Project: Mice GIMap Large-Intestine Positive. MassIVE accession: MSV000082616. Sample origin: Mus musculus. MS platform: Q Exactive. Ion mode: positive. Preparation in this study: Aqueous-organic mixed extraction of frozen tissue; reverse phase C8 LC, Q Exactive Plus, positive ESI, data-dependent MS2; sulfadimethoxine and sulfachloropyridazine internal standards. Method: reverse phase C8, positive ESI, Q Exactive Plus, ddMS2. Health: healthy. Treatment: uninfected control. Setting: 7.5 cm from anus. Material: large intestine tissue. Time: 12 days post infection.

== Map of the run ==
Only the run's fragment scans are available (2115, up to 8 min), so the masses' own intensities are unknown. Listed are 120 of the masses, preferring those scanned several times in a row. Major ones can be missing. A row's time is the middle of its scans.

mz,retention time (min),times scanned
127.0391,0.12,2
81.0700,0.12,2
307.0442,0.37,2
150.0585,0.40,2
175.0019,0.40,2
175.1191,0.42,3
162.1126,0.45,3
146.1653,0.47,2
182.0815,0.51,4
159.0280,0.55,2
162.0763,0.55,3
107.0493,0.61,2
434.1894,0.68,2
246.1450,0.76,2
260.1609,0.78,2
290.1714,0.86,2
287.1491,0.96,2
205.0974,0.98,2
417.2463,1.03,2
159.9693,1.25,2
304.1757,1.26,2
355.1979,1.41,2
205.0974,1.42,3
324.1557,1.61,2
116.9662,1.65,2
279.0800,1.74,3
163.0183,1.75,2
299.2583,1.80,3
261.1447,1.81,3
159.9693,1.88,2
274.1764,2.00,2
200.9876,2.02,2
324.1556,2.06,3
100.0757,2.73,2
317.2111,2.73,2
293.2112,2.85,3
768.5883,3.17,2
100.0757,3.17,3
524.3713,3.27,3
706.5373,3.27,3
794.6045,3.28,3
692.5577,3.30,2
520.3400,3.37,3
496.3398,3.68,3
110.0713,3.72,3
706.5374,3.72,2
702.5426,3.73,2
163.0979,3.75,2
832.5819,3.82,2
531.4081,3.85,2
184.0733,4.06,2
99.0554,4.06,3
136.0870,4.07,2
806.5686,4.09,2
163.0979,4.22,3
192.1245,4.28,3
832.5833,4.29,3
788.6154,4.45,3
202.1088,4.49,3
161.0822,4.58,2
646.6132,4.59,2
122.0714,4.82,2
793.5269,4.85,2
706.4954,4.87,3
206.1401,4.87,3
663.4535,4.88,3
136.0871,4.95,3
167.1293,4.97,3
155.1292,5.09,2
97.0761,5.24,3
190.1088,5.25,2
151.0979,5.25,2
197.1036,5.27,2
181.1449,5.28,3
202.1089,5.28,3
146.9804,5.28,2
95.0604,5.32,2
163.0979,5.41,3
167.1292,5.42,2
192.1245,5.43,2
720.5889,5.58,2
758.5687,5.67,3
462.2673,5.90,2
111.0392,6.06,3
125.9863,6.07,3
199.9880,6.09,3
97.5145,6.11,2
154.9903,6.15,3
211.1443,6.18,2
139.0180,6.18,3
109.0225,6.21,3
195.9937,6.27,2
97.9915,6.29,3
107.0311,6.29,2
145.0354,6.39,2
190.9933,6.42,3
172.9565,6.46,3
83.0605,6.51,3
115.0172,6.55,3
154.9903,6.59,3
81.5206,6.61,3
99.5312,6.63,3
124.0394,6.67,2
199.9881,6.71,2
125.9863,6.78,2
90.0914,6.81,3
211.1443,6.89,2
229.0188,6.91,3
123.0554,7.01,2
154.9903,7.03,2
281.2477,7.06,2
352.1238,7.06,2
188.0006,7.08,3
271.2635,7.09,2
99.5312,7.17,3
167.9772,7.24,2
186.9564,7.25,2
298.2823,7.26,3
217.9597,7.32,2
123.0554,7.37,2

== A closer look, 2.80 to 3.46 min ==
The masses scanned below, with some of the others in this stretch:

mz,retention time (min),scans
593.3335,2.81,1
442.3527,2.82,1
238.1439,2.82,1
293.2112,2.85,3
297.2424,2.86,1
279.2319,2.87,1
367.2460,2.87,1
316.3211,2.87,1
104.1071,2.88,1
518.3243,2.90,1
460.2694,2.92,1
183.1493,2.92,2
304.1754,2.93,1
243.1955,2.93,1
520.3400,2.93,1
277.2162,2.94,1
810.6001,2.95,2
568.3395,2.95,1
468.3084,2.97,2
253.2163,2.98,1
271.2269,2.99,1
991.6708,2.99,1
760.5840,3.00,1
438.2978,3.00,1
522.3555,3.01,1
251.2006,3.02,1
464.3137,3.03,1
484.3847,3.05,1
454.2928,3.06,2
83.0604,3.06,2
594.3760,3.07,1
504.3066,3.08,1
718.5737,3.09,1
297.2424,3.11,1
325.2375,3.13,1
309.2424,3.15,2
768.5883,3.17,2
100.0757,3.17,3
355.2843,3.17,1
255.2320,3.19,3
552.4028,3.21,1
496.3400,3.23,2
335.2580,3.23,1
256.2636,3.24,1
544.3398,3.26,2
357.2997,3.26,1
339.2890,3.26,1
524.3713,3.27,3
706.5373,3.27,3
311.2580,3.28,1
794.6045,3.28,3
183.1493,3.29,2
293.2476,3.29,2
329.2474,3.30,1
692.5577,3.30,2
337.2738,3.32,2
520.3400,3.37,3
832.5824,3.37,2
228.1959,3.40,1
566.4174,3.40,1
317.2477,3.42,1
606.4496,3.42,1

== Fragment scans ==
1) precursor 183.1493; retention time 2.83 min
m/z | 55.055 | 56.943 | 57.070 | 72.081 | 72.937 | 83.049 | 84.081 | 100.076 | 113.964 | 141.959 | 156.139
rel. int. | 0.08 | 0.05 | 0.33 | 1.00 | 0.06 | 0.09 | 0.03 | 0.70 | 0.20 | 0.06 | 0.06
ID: Composition C10H19N2O+; not identified further. (p = 1.00).
Peak assignments:
  m/z 156.139 C9H18NO+ (loss of HCN)
  m/z 100.076 C5H10NO+ (loss of C5H9N)
  m/z 83.049 C5H7O+ (loss of C5H12N2)
  m/z 72.081 C4H10N+ (loss of C6H9NO)
  m/z 57.070 C4H9+ (loss of C6H10N2O)
  m/z 55.055 C4H7+ (loss of C6H12N2O)

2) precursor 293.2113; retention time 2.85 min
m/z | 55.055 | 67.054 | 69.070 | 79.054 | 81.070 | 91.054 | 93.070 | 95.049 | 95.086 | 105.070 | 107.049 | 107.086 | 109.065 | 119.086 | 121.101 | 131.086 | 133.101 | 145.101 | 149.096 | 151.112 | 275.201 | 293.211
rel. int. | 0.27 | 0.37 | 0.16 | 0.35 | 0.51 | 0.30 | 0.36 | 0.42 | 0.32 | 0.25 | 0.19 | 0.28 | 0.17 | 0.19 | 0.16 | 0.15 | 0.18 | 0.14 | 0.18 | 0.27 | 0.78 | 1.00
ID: Composition C18H29O3+; not identified further. (p = 1.00).
Peak assignments:
  m/z 293.211 C18H29O3+ (precursor)
  m/z 275.201 C18H27O2+ (loss of H2O)
  m/z 151.112 C10H15O+ (loss of C8H14O2)
  m/z 149.096 C10H13O+ (loss of C8H16O2)
  m/z 145.101 C11H13+ (loss of C7H16O3)
  m/z 133.101 C10H13+ (loss of C8H16O3)
  m/z 131.086 C10H11+ (loss of C8H18O3)
  m/z 121.101 C9H13+ (loss of C9H16O3)
  m/z 119.086 C9H11+ (loss of C9H18O3)
  m/z 109.065 C7H9O+ (loss of C11H20O2)
  m/z 107.086 C8H11+ (loss of C10H18O3)
  m/z 107.049 C7H7O+ (loss of C11H22O2)
  m/z 105.070 C8H9+ (loss of C10H20O3)
  m/z 95.086 C7H11+ (loss of C11H18O3)
  m/z 95.049 C6H7O+ (loss of C12H22O2)
  m/z 93.070 C7H9+
  m/z 91.054 C7H7+
  m/z 81.070 C6H9+
  m/z 79.054 C6H7+
  m/z 69.070 C5H9+
  m/z 67.054 C5H7+
  m/z 55.055 C4H7+

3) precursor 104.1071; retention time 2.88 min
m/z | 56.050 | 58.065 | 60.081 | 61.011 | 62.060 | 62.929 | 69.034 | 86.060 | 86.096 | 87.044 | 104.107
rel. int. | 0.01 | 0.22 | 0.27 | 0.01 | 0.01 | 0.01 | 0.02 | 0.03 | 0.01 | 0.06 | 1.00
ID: Composition C5H14NO+; not identified further. Possibly formed in the source. (p = 1.00).
Peak assignments:
  m/z 104.107 C5H14NO+ (precursor)
  m/z 60.081 C3H10N+ (loss of C2H4O)
  m/z 58.065 C3H8N+ (loss of C2H6O)

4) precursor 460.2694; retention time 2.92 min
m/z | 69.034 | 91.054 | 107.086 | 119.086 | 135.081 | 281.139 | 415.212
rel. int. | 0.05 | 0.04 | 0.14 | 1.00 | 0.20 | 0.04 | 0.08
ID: The ion is best explained as C26H38NO6+.
Peak assignments:
  m/z 415.212 C24H31O6+ (loss of C2H7N)
  m/z 135.081 C9H11O+
  m/z 119.086 C9H11+
  m/z 107.086 C8H11+
  m/z 69.034 C4H5O+

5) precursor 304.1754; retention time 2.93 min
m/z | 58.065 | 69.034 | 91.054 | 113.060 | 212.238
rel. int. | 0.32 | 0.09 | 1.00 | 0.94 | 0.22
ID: Best ion formula, uncertain: C14H26NO6+. (p = 0.65).
Peak assignments:
  m/z 113.060 C6H9O2+ (loss of C8H17NO4)
  m/z 91.054 C7H7+
  m/z 69.034 C4H5O+

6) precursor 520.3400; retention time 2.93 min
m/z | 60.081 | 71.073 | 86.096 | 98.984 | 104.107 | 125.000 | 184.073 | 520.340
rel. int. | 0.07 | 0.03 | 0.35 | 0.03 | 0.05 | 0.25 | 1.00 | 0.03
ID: Level 3: LPC 18:2 | C26H50NO7P | [M+H]+.
Peak assignments:
  m/z 520.340 C26H51NO7P+ (precursor)
  m/z 184.073 C5H15NO4P+
  m/z 125.000 C2H6O4P+
  m/z 104.107 C5H14NO+
  m/z 86.096 C5H12N+
  m/z 60.081 C3H10N+

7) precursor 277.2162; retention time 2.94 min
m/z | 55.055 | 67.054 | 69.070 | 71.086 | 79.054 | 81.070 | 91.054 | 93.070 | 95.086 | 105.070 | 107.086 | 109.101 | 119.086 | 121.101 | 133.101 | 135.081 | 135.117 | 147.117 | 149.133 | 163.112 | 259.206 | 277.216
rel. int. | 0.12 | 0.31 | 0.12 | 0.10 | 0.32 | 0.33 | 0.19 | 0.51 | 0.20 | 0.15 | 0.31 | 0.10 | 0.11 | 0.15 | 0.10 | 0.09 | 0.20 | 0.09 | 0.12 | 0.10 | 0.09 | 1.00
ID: A weak lead: FA 18:3;O, C18H30O3, [M+H-H2O]+. (p = 0.51).
Peak assignments:
  m/z 277.216 C18H29O2+ (precursor)
  m/z 259.206 C18H27O+ (loss of H2O)
  m/z 163.112 C11H15O+ (loss of C7H14O)
  m/z 149.133 C11H17+ (loss of C7H12O2)
  m/z 147.117 C11H15+ (loss of C7H14O2)
  m/z 135.117 C10H15+ (loss of C8H14O2)
  m/z 135.081 C9H11O+ (loss of C9H18O)
  m/z 133.101 C10H13+ (loss of C8H16O2)
  m/z 121.101 C9H13+ (loss of C9H16O2)
  m/z 119.086 C9H11+ (loss of C9H18O2)
  m/z 109.101 C8H13+ (loss of C10H16O2)
  m/z 107.086 C8H11+ (loss of C10H18O2)
  m/z 105.070 C8H9+ (loss of C10H20O2)
  m/z 95.086 C7H11+ (loss of C11H18O2)
  m/z 93.070 C7H9+ (loss of C11H20O2)
  m/z 91.054 C7H7+ (loss of C11H22O2)
  m/z 81.070 C6H9+ (loss of C12H20O2)
  m/z 79.054 C6H7+ (loss of C12H22O2)
  m/z 71.086 C5H11+
  m/z 69.070 C5H9+
  m/z 67.054 C5H7+
  m/z 55.055 C4H7+

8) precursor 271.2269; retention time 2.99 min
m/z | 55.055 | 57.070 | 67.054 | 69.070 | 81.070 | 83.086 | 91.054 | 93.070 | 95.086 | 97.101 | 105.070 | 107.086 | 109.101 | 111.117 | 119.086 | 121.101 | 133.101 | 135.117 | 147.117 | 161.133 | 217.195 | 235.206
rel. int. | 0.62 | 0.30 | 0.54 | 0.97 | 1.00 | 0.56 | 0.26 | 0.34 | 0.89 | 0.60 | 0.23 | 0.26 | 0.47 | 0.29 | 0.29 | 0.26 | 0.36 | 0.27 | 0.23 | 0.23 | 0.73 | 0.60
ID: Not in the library, but it fragments like 12-Hydroxy lauric acid (O=C(O)CCCCCCCCCCCO) offset by +54.0470 = +C4H6. So [M+H]+ of C16H30O3. Treat the relationship as a lead only.
Peak assignments:
  m/z 235.206 C16H27O+ (loss of 2 H2O)
  m/z 217.195 C16H25+ (loss of 3 H2O)
  m/z 147.117 C11H15+
  m/z 135.117 C10H15+
  m/z 133.101 C10H13+
  m/z 121.101 C9H13+
  m/z 111.117 C8H15+ (loss of C8H16O3)
  m/z 109.101 C8H13+ (loss of C8H18O3)
  m/z 107.086 C8H11+
  m/z 97.101 C7H13+ (loss of C9H18O3)
  m/z 95.086 C7H11+ (loss of C9H20O3)
  m/z 93.070 C7H9+
  m/z 83.086 C6H11+ (loss of C10H20O3)
  m/z 81.070 C6H9+ (loss of C10H22O3)
  m/z 69.070 C5H9+
  m/z 67.054 C5H7+
  m/z 57.070 C4H9+
  m/z 55.055 C4H7+

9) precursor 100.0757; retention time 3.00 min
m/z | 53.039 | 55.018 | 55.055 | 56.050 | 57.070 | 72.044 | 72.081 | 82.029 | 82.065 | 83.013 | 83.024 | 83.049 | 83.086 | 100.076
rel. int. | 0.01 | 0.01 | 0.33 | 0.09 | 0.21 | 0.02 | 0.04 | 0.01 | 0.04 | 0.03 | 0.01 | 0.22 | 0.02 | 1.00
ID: Composition C5H10NO+; not identified further. (p = 1.00).
Peak assignments:
  m/z 100.076 C5H10NO+ (precursor)
  m/z 83.049 C5H7O+ (loss of NH3)
  m/z 82.065 C5H8N+ (loss of H2O)
  m/z 72.081 C4H10N+ (loss of CO)
  m/z 72.044 C3H6NO+ (loss of C2H4)
  m/z 57.070 C4H9+ (loss of HNCO)
  m/z 56.050 C3H6N+ (loss of C2H4O)
  m/z 55.055 C4H7+ (loss of CH3NO)
  m/z 55.018 C3H3O+ (loss of C2H7N)

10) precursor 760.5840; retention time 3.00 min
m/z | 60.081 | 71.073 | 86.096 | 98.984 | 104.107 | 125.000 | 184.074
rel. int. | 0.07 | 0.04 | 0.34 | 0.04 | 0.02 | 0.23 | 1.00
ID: Lipid: PC 34:1 (C42H82NO8P, [M+H]+). Only the total of carbons and double bonds is known.
Peak assignments:
  m/z 184.074 C5H15NO4P+
  m/z 125.000 C2H6O4P+
  m/z 98.984 H4O4P+
  m/z 86.096 C5H12N+
  m/z 60.081 C3H10N+

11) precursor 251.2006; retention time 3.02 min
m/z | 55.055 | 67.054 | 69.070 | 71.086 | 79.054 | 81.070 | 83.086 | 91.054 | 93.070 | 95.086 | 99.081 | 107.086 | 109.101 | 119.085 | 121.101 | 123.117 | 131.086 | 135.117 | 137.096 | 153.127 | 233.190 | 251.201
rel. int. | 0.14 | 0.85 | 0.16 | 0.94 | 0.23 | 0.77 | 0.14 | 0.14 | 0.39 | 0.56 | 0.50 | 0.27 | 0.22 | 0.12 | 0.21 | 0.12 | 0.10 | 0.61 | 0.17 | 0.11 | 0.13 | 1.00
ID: Composition C16H27O2+; not identified further. (p = 1.00).
Peak assignments:
  m/z 251.201 C16H27O2+ (precursor)
  m/z 233.190 C16H25O+ (loss of H2O)
  m/z 153.127 C10H17O+ (loss of C6H10O)
  m/z 137.096 C9H13O+ (loss of C7H14O)
  m/z 135.117 C10H15+ (loss of C6H12O2)
  m/z 131.086 C10H11+
  m/z 123.117 C9H15+ (loss of C7H12O2)
  m/z 121.101 C9H13+ (loss of C7H14O2)
  m/z 119.085 C9H11+ (loss of C7H16O2)
  m/z 109.101 C8H13+ (loss of C8H14O2)
  m/z 107.086 C8H11+ (loss of C8H16O2)
  m/z 99.081 C6H11O+ (loss of C10H16O)
  m/z 95.086 C7H11+ (loss of C9H16O2)
  m/z 93.070 C7H9+ (loss of C9H18O2)
  m/z 91.054 C7H7+ (loss of C9H20O2)
  m/z 83.086 C6H11+ (loss of C10H16O2)
  m/z 81.070 C6H9+ (loss of C10H18O2)
  m/z 79.054 C6H7+ (loss of C10H20O2)
  m/z 71.086 C5H11+ (loss of C11H16O2)
  m/z 69.070 C5H9+ (loss of C11H18O2)
  m/z 67.054 C5H7+ (loss of C11H20O2)
  m/z 55.055 C4H7+ (loss of C12H20O2)

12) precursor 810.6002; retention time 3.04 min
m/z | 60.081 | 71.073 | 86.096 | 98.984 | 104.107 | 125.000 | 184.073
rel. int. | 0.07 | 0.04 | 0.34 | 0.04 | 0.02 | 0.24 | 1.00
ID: Lipid: PC 38:4 (C46H84NO8P, [M+H]+).
Peak assignments:
  m/z 184.073 C5H15NO4P+
  m/z 125.000 C2H6O4P+
  m/z 98.984 H4O4P+
  m/z 86.096 C5H12N+
  m/z 60.081 C3H10N+

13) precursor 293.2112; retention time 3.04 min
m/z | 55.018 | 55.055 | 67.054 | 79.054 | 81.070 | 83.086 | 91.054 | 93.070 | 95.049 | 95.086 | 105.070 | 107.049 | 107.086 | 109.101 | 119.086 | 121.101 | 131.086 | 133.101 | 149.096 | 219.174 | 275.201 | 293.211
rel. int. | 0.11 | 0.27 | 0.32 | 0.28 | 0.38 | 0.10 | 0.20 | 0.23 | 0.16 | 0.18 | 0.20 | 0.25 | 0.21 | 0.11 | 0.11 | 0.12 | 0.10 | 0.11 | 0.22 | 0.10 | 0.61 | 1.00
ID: Composition C18H29O3+; not identified further. (p = 1.00).
Peak assignments:
  m/z 293.211 C18H29O3+ (precursor)
  m/z 275.201 C18H27O2+ (loss of H2O)
  m/z 219.174 C15H23O+ (loss of C3H6O2)
  m/z 149.096 C10H13O+ (loss of C8H16O2)
  m/z 133.101 C10H13+ (loss of C8H16O3)
  m/z 131.086 C10H11+ (loss of C8H18O3)
  m/z 121.101 C9H13+ (loss of C9H16O3)
  m/z 119.086 C9H11+ (loss of C9H18O3)
  m/z 109.101 C8H13+ (loss of C10H16O3)
  m/z 107.086 C8H11+ (loss of C10H18O3)
  m/z 107.049 C7H7O+ (loss of C11H22O2)
  m/z 105.070 C8H9+ (loss of C10H20O3)
  m/z 95.086 C7H11+ (loss of C11H18O3)
  m/z 95.049 C6H7O+ (loss of C12H22O2)
  m/z 93.070 C7H9+
  m/z 91.054 C7H7+
  m/z 83.086 C6H11+
  m/z 81.070 C6H9+
  m/z 79.054 C6H7+
  m/z 67.054 C5H7+
  m/z 55.055 C4H7+
  m/z 55.018 C3H3O+

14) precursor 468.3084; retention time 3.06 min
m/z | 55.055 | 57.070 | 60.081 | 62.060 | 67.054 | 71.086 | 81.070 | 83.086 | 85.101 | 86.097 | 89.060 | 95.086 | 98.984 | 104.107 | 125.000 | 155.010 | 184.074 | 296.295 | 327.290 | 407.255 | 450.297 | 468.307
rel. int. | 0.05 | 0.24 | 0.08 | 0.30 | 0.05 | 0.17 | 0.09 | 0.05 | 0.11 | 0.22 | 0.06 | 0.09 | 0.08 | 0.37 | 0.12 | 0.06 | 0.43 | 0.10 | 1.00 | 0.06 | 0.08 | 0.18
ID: Composition C22H47NO7P+; not identified further. (p = 1.00).
Peak assignments:
  m/z 468.307 C22H47NO7P+ (precursor)
  m/z 450.297 C22H45NO6P+ (loss of H2O)
  m/z 407.255 C20H40O6P+ (loss of C2H7NO)
  m/z 327.290 C20H39O3+ (loss of C2H8NO4P)
  m/z 296.295 C19H38NO+ (loss of C3H9O6P)
  m/z 184.074 C5H15NO4P+
  m/z 155.010 C3H8O5P+
  m/z 125.000 C2H6O4P+
  m/z 104.107 C5H14NO+
  m/z 98.984 H4O4P+
  m/z 95.086 C7H11+
  m/z 89.060 C4H9O2+
  m/z 86.097 C5H12N+
  m/z 85.101 C6H13+
  m/z 83.086 C6H11+
  m/z 81.070 C6H9+
  m/z 71.086 C5H11+
  m/z 67.054 C5H7+
  m/z 62.060 C2H8NO+
  m/z 60.081 C3H10N+
  m/z 57.070 C4H9+
  m/z 55.055 C4H7+

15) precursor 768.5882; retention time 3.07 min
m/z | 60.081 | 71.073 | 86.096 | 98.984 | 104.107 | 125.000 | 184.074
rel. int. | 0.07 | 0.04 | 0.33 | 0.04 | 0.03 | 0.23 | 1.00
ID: ether phosphatidylcholine; PC O-36:4; C44H82NO7P; [M+H]+.
Peak assignments:
  m/z 184.074 C5H15NO4P+
  m/z 125.000 C2H6O4P+
  m/z 98.984 H4O4P+
  m/z 86.096 C5H12N+
  m/z 60.081 C3H10N+

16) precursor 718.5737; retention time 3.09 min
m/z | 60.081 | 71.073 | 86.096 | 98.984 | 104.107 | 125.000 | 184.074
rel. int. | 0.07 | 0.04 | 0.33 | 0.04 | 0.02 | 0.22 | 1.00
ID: ether phosphatidylcholine; PC O-32:1; C40H80NO7P; [M+H]+. Sum composition; the individual chains are not resolved.
Peak assignments:
  m/z 184.074 C5H15NO4P+
  m/z 125.000 C2H6O4P+
  m/z 86.096 C5H12N+
  m/z 60.081 C3H10N+

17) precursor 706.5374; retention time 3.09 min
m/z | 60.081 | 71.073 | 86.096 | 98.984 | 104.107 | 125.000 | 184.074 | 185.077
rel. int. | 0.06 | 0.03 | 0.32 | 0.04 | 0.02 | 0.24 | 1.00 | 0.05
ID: phosphatidylcholine; PC 30:0; C38H76NO8P; [M+H]+.
Peak assignments:
  m/z 184.074 C5H15NO4P+
  m/z 125.000 C2H6O4P+
  m/z 86.096 C5H12N+
  m/z 60.081 C3H10N+

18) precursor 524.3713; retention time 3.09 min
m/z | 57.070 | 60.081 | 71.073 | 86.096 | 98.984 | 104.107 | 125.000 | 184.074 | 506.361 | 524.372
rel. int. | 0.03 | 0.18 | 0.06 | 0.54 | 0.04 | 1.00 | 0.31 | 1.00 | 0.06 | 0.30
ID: Level 3: LPC 18:0 | C26H54NO7P | [M+H]+.
Peak assignments:
  m/z 524.372 C26H55NO7P+ (precursor)
  m/z 506.361 C26H53NO6P+ (loss of H2O)
  m/z 184.074 C5H15NO4P+
  m/z 125.000 C2H6O4P+
  m/z 104.107 C5H14NO+
  m/z 86.096 C5H12N+
  m/z 60.081 C3H10N+

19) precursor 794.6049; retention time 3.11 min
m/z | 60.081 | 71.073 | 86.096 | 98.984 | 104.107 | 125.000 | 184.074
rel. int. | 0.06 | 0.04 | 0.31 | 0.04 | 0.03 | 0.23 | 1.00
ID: [M+H]+ of PC O-38:5, C46H84NO7P (rule-based lipid annotation). Sum composition; the individual chains are not resolved.
Peak assignments:
  m/z 184.074 C5H15NO4P+
  m/z 125.000 C2H6O4P+
  m/z 86.096 C5H12N+
  m/z 60.081 C3H10N+

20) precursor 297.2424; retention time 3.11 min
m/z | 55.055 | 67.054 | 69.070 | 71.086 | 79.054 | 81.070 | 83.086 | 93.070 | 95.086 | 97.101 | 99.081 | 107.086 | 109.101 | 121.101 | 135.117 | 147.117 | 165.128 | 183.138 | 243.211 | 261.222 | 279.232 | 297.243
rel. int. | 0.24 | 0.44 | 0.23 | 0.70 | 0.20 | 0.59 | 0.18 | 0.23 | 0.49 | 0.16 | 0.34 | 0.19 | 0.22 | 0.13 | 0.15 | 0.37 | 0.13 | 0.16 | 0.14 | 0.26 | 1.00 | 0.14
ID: Composition C18H33O3+; not identified further. (p = 1.00).
Peak assignments:
  m/z 297.243 C18H33O3+ (precursor)
  m/z 279.232 C18H31O2+ (loss of H2O)
  m/z 261.222 C18H29O+ (loss of 2 H2O)
  m/z 243.211 C18H27+ (loss of 3 H2O)
  m/z 183.138 C11H19O2+ (loss of C7H14O)
  m/z 165.128 C11H17O+ (loss of C7H16O2)
  m/z 147.117 C11H15+
  m/z 135.117 C10H15+ (loss of C8H18O3)
  m/z 121.101 C9H13+ (loss of C9H20O3)
  m/z 109.101 C8H13+ (loss of C10H20O3)
  m/z 107.086 C8H11+ (loss of C10H22O3)
  m/z 99.081 C6H11O+ (loss of C12H22O2)
  m/z 97.101 C7H13+
  m/z 95.086 C7H11+
  m/z 93.070 C7H9+
  m/z 83.086 C6H11+
  m/z 81.070 C6H9+
  m/z 79.054 C6H7+
  m/z 71.086 C5H11+
  m/z 69.070 C5H9+
  m/z 67.054 C5H7+
  m/z 55.055 C4H7+

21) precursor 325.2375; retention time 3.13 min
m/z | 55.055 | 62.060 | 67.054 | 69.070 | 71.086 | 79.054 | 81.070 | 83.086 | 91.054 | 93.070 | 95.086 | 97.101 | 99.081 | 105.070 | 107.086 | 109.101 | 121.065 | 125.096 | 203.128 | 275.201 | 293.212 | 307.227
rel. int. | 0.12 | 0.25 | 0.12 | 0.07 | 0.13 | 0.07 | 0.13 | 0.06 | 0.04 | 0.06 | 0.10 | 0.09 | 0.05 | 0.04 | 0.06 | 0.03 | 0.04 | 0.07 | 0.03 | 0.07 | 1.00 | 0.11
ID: Composition C19H33O4+; not identified further. (p = 1.00).
Peak assignments:
  m/z 307.227 C19H31O3+ (loss of H2O)
  m/z 293.212 C18H29O3+ (loss of CH4O)
  m/z 275.201 C18H27O2+
  m/z 125.096 C8H13O+
  m/z 121.065 C8H9O+
  m/z 107.086 C8H11+
  m/z 99.081 C6H11O+
  m/z 97.101 C7H13+
  m/z 95.086 C7H11+
  m/z 93.070 C7H9+
  m/z 91.054 C7H7+
  m/z 83.086 C6H11+
  m/z 81.070 C6H9+
  m/z 79.054 C6H7+
  m/z 71.086 C5H11+
  m/z 69.070 C5H9+
  m/z 67.054 C5H7+
  m/z 55.055 C4H7+

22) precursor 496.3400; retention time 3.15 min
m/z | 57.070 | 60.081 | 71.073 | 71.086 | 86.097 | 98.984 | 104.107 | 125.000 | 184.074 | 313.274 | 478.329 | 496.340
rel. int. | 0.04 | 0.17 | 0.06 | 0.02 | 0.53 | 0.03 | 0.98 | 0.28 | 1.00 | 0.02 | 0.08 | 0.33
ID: Level 3: LPC 16:0 | C24H50NO7P | [M+H]+.
Peak assignments:
  m/z 496.340 C24H51NO7P+ (precursor)
  m/z 478.329 C24H49NO6P+ (loss of H2O)
  m/z 184.074 C5H15NO4P+
  m/z 125.000 C2H6O4P+
  m/z 104.107 C5H14NO+
  m/z 86.097 C5H12N+
  m/z 60.081 C3H10N+

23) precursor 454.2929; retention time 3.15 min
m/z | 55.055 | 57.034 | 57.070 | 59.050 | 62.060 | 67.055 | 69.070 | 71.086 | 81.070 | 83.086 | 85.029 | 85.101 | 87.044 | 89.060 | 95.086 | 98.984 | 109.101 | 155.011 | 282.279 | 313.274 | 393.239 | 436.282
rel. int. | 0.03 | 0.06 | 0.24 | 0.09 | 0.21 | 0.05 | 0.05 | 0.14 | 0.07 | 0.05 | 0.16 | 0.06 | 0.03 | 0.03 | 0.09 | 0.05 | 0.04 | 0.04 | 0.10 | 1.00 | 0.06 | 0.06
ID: LPE 16:0, C21H44NO7P, [M+H]+; lysophosphatidylethanolamine by its class-specific fragments.
Peak assignments:
  m/z 436.282 C21H43NO6P+ (loss of H2O)
  m/z 313.274 C19H37O3+ (loss of C2H8NO4P)
  m/z 282.279 C18H36NO+ (loss of C3H9O6P)
  m/z 109.101 C8H13+
  m/z 98.984 H4O4P+
  m/z 95.086 C7H11+
  m/z 85.101 C6H13+
  m/z 85.029 C4H5O2+
  m/z 83.086 C6H11+
  m/z 81.070 C6H9+
  m/z 71.086 C5H11+
  m/z 69.070 C5H9+
  m/z 67.055 C5H7+
  m/z 62.060 C2H8NO+
  m/z 59.050 C3H7O+
  m/z 57.070 C4H9+
  m/z 57.034 C3H5O+

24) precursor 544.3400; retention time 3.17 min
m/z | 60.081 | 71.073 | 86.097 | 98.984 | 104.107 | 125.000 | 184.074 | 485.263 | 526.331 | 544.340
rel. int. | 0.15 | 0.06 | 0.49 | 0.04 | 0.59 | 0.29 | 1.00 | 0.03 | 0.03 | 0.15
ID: Fragments are those of a lysophosphatidylcholine. Mass fits LPC 20:4, C28H50NO7P, as [M+H]+.
Peak assignments:
  m/z 544.340 C28H51NO7P+ (precursor)
  m/z 184.074 C5H15NO4P+
  m/z 125.000 C2H6O4P+
  m/z 104.107 C5H14NO+
  m/z 86.097 C5H12N+
  m/z 60.081 C3H10N+

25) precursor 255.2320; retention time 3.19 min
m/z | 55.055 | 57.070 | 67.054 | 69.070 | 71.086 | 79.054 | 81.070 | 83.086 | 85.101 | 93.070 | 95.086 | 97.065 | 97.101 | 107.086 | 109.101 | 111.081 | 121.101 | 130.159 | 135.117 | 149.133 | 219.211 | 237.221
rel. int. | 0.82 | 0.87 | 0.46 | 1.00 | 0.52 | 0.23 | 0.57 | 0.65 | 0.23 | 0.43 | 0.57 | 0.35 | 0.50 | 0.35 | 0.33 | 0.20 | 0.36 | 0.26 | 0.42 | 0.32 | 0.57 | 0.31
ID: Composition C16H31O2+; not identified further. (p = 1.00).
Peak assignments:
  m/z 237.221 C16H29O+ (loss of H2O)
  m/z 219.211 C16H27+ (loss of 2 H2O)
  m/z 135.117 C10H15+
  m/z 121.101 C9H13+
  m/z 111.081 C7H11O+ (loss of C9H20O)
  m/z 109.101 C8H13+ (loss of C8H18O2)
  m/z 107.086 C8H11+
  m/z 97.101 C7H13+ (loss of C9H18O2)
  m/z 97.065 C6H9O+ (loss of C10H22O)
  m/z 95.086 C7H11+ (loss of C9H20O2)
  m/z 93.070 C7H9+
  m/z 85.101 C6H13+ (loss of C10H18O2)
  m/z 83.086 C6H11+ (loss of C10H20O2)
  m/z 81.070 C6H9+ (loss of C10H22O2)
  m/z 79.054 C6H7+
  m/z 71.086 C5H11+ (loss of C11H20O2)
  m/z 69.070 C5H9+ (loss of C11H22O2)
  m/z 67.054 C5H7+ (loss of C11H24O2)
  m/z 57.070 C4H9+ (loss of C12H22O2)
  m/z 55.055 C4H7+

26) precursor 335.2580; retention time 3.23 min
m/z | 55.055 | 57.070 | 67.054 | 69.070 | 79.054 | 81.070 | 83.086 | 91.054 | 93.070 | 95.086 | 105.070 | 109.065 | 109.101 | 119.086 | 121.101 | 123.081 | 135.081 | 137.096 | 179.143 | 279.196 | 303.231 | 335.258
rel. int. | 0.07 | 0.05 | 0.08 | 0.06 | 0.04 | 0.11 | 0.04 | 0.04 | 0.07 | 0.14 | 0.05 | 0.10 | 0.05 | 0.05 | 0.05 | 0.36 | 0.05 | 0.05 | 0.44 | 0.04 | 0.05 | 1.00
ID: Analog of FA 18:3 methyl ester; mass difference +42.0106, +C2H2O. That gives C21H34O3 ([M+H]+). The formula is firmer than the structure.
Peak assignments:
  m/z 335.258 C21H35O3+ (precursor)
  m/z 303.231 C20H31O2+ (loss of CH4O)
  m/z 179.143 C12H19O+ (loss of C9H16O2)
  m/z 137.096 C9H13O+ (loss of C12H22O2)
  m/z 135.081 C9H11O+
  m/z 123.081 C8H11O+
  m/z 121.101 C9H13+
  m/z 119.086 C9H11+
  m/z 109.101 C8H13+
  m/z 109.065 C7H9O+
  m/z 105.070 C8H9+
  m/z 95.086 C7H11+
  m/z 93.070 C7H9+
  m/z 91.054 C7H7+
  m/z 83.086 C6H11+
  m/z 81.070 C6H9+
  m/z 79.054 C6H7+
  m/z 69.070 C5H9+
  m/z 67.054 C5H7+
  m/z 57.070 C4H9+
  m/z 55.055 C4H7+

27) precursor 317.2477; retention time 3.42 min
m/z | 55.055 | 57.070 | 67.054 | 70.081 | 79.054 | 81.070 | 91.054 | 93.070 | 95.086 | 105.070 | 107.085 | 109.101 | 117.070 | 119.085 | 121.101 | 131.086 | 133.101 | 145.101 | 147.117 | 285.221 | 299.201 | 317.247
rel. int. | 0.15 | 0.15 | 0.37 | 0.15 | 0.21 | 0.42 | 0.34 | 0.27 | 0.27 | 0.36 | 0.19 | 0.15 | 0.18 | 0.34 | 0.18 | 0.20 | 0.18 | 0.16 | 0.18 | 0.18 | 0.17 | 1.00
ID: Level 3: related to the [M+H]+ ion of 2-Androstenone, CC12CCC3C(CCC4CC=CCC43C)C1CCC2=O, with +C2H4O (+44.0262 Da). Likely C21H32O2, observed as [M+H]+. The formula is firmer than the structure.
Peak assignments:
  m/z 317.247 C21H33O2+ (precursor)
  m/z 147.117 C11H15+ (loss of C10H18O2)
  m/z 145.101 C11H13+ (loss of C10H20O2)
  m/z 133.101 C10H13+ (loss of C11H20O2)
  m/z 131.086 C10H11+ (loss of C11H22O2)
  m/z 121.101 C9H13+ (loss of C12H20O2)
  m/z 119.085 C9H11+ (loss of C12H22O2)
  m/z 117.070 C9H9+
  m/z 109.101 C8H13+
  m/z 107.085 C8H11+
  m/z 105.070 C8H9+
  m/z 95.086 C7H11+
  m/z 93.070 C7H9+
  m/z 91.054 C7H7+
  m/z 81.070 C6H9+
  m/z 79.054 C6H7+
  m/z 67.054 C5H7+
  m/z 57.070 C4H9+
  m/z 55.055 C4H7+

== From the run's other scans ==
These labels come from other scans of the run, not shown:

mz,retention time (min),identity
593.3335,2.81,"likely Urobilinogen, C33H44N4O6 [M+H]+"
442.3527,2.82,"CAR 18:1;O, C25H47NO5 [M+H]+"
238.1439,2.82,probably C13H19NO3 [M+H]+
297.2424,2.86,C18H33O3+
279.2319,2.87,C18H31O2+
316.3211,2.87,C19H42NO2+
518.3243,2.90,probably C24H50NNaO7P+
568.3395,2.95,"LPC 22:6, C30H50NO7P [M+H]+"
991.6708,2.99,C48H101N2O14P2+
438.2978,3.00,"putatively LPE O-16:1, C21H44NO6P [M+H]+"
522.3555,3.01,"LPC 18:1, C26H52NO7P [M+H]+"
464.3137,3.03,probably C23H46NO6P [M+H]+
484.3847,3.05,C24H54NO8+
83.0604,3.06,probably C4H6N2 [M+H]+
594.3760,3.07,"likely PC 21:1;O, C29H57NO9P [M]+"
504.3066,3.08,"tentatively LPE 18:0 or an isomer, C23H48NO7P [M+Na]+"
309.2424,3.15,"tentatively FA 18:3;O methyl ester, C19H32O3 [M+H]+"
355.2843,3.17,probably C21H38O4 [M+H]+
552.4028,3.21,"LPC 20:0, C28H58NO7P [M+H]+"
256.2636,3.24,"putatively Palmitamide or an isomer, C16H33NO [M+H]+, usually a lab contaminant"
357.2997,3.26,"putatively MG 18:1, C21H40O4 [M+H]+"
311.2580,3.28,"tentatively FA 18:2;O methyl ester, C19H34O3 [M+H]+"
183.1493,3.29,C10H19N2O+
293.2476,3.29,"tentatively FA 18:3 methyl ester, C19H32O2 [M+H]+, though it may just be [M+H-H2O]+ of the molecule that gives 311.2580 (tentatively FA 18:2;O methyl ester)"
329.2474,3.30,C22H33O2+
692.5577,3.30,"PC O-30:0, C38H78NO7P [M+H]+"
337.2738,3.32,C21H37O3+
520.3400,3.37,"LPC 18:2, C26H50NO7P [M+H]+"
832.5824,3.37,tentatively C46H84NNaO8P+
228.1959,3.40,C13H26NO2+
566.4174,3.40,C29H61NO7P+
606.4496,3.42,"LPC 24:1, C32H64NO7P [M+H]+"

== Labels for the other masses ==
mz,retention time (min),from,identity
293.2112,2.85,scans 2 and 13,C18H29O3+
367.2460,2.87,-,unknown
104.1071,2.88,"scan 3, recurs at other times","C5H14NO+ (perhaps background, or a peak's tail)"
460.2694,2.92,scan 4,C26H38NO6+
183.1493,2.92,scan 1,C10H19N2O+
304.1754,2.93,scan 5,tentatively C14H26NO6+
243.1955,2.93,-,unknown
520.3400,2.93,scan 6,"LPC 18:2, C26H50NO7P [M+H]+"
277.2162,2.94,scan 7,"tentatively FA 18:3;O, C18H30O3 [M+H-H2O]+"
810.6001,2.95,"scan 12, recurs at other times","PC 38:4, C46H84NO8P [M+H]+ (perhaps background, or a peak's tail)"
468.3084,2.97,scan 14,C22H47NO7P+
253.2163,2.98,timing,probably [M+H-H2O]+ of the molecule that gives 271.2269 (C16H30O3)
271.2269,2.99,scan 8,probably C16H30O3 [M+H]+
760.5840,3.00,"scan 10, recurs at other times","PC 34:1, C42H82NO8P [M+H]+ (perhaps background, or a peak's tail)"
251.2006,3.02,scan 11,C16H27O2+
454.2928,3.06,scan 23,"LPE 16:0, C21H44NO7P [M+H]+"
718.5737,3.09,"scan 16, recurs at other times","PC O-32:1, C40H80NO7P [M+H]+ (perhaps background, or a peak's tail)"
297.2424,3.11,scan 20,C18H33O3+
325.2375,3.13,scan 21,C19H33O4+
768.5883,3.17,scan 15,"PC O-36:4, C44H82NO7P [M+H]+"
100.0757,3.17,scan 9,C5H10NO+
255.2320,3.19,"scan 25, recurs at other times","C16H31O2+ (perhaps background, or a peak's tail)"
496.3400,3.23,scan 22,"LPC 16:0, C24H50NO7P [M+H]+"
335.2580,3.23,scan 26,probably C21H34O3 [M+H]+
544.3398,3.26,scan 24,"LPC 20:4, C28H50NO7P [M+H]+"
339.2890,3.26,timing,probably [M+H-H2O]+ of the molecule that gives 357.2997 (putatively MG 18:1)
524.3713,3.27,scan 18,"LPC 18:0, C26H54NO7P [M+H]+"
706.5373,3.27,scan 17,"PC 30:0, C38H76NO8P [M+H]+"
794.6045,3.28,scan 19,"PC O-38:5, C46H84NO7P [M+H]+"
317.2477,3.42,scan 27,probably C21H32O2 [M+H]+

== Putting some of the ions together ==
- At 2.99 min, 2 masses probably come from one molecule, C16H30O3: 271.2269 [M+H]+ and 253.2163 [M+H-H2O]+.
- At 3.26 min, 2 masses probably come from one molecule, putatively MG 18:1 (C21H40O4): 357.2997 [M+H]+ and 339.2890 [M+H-H2O]+.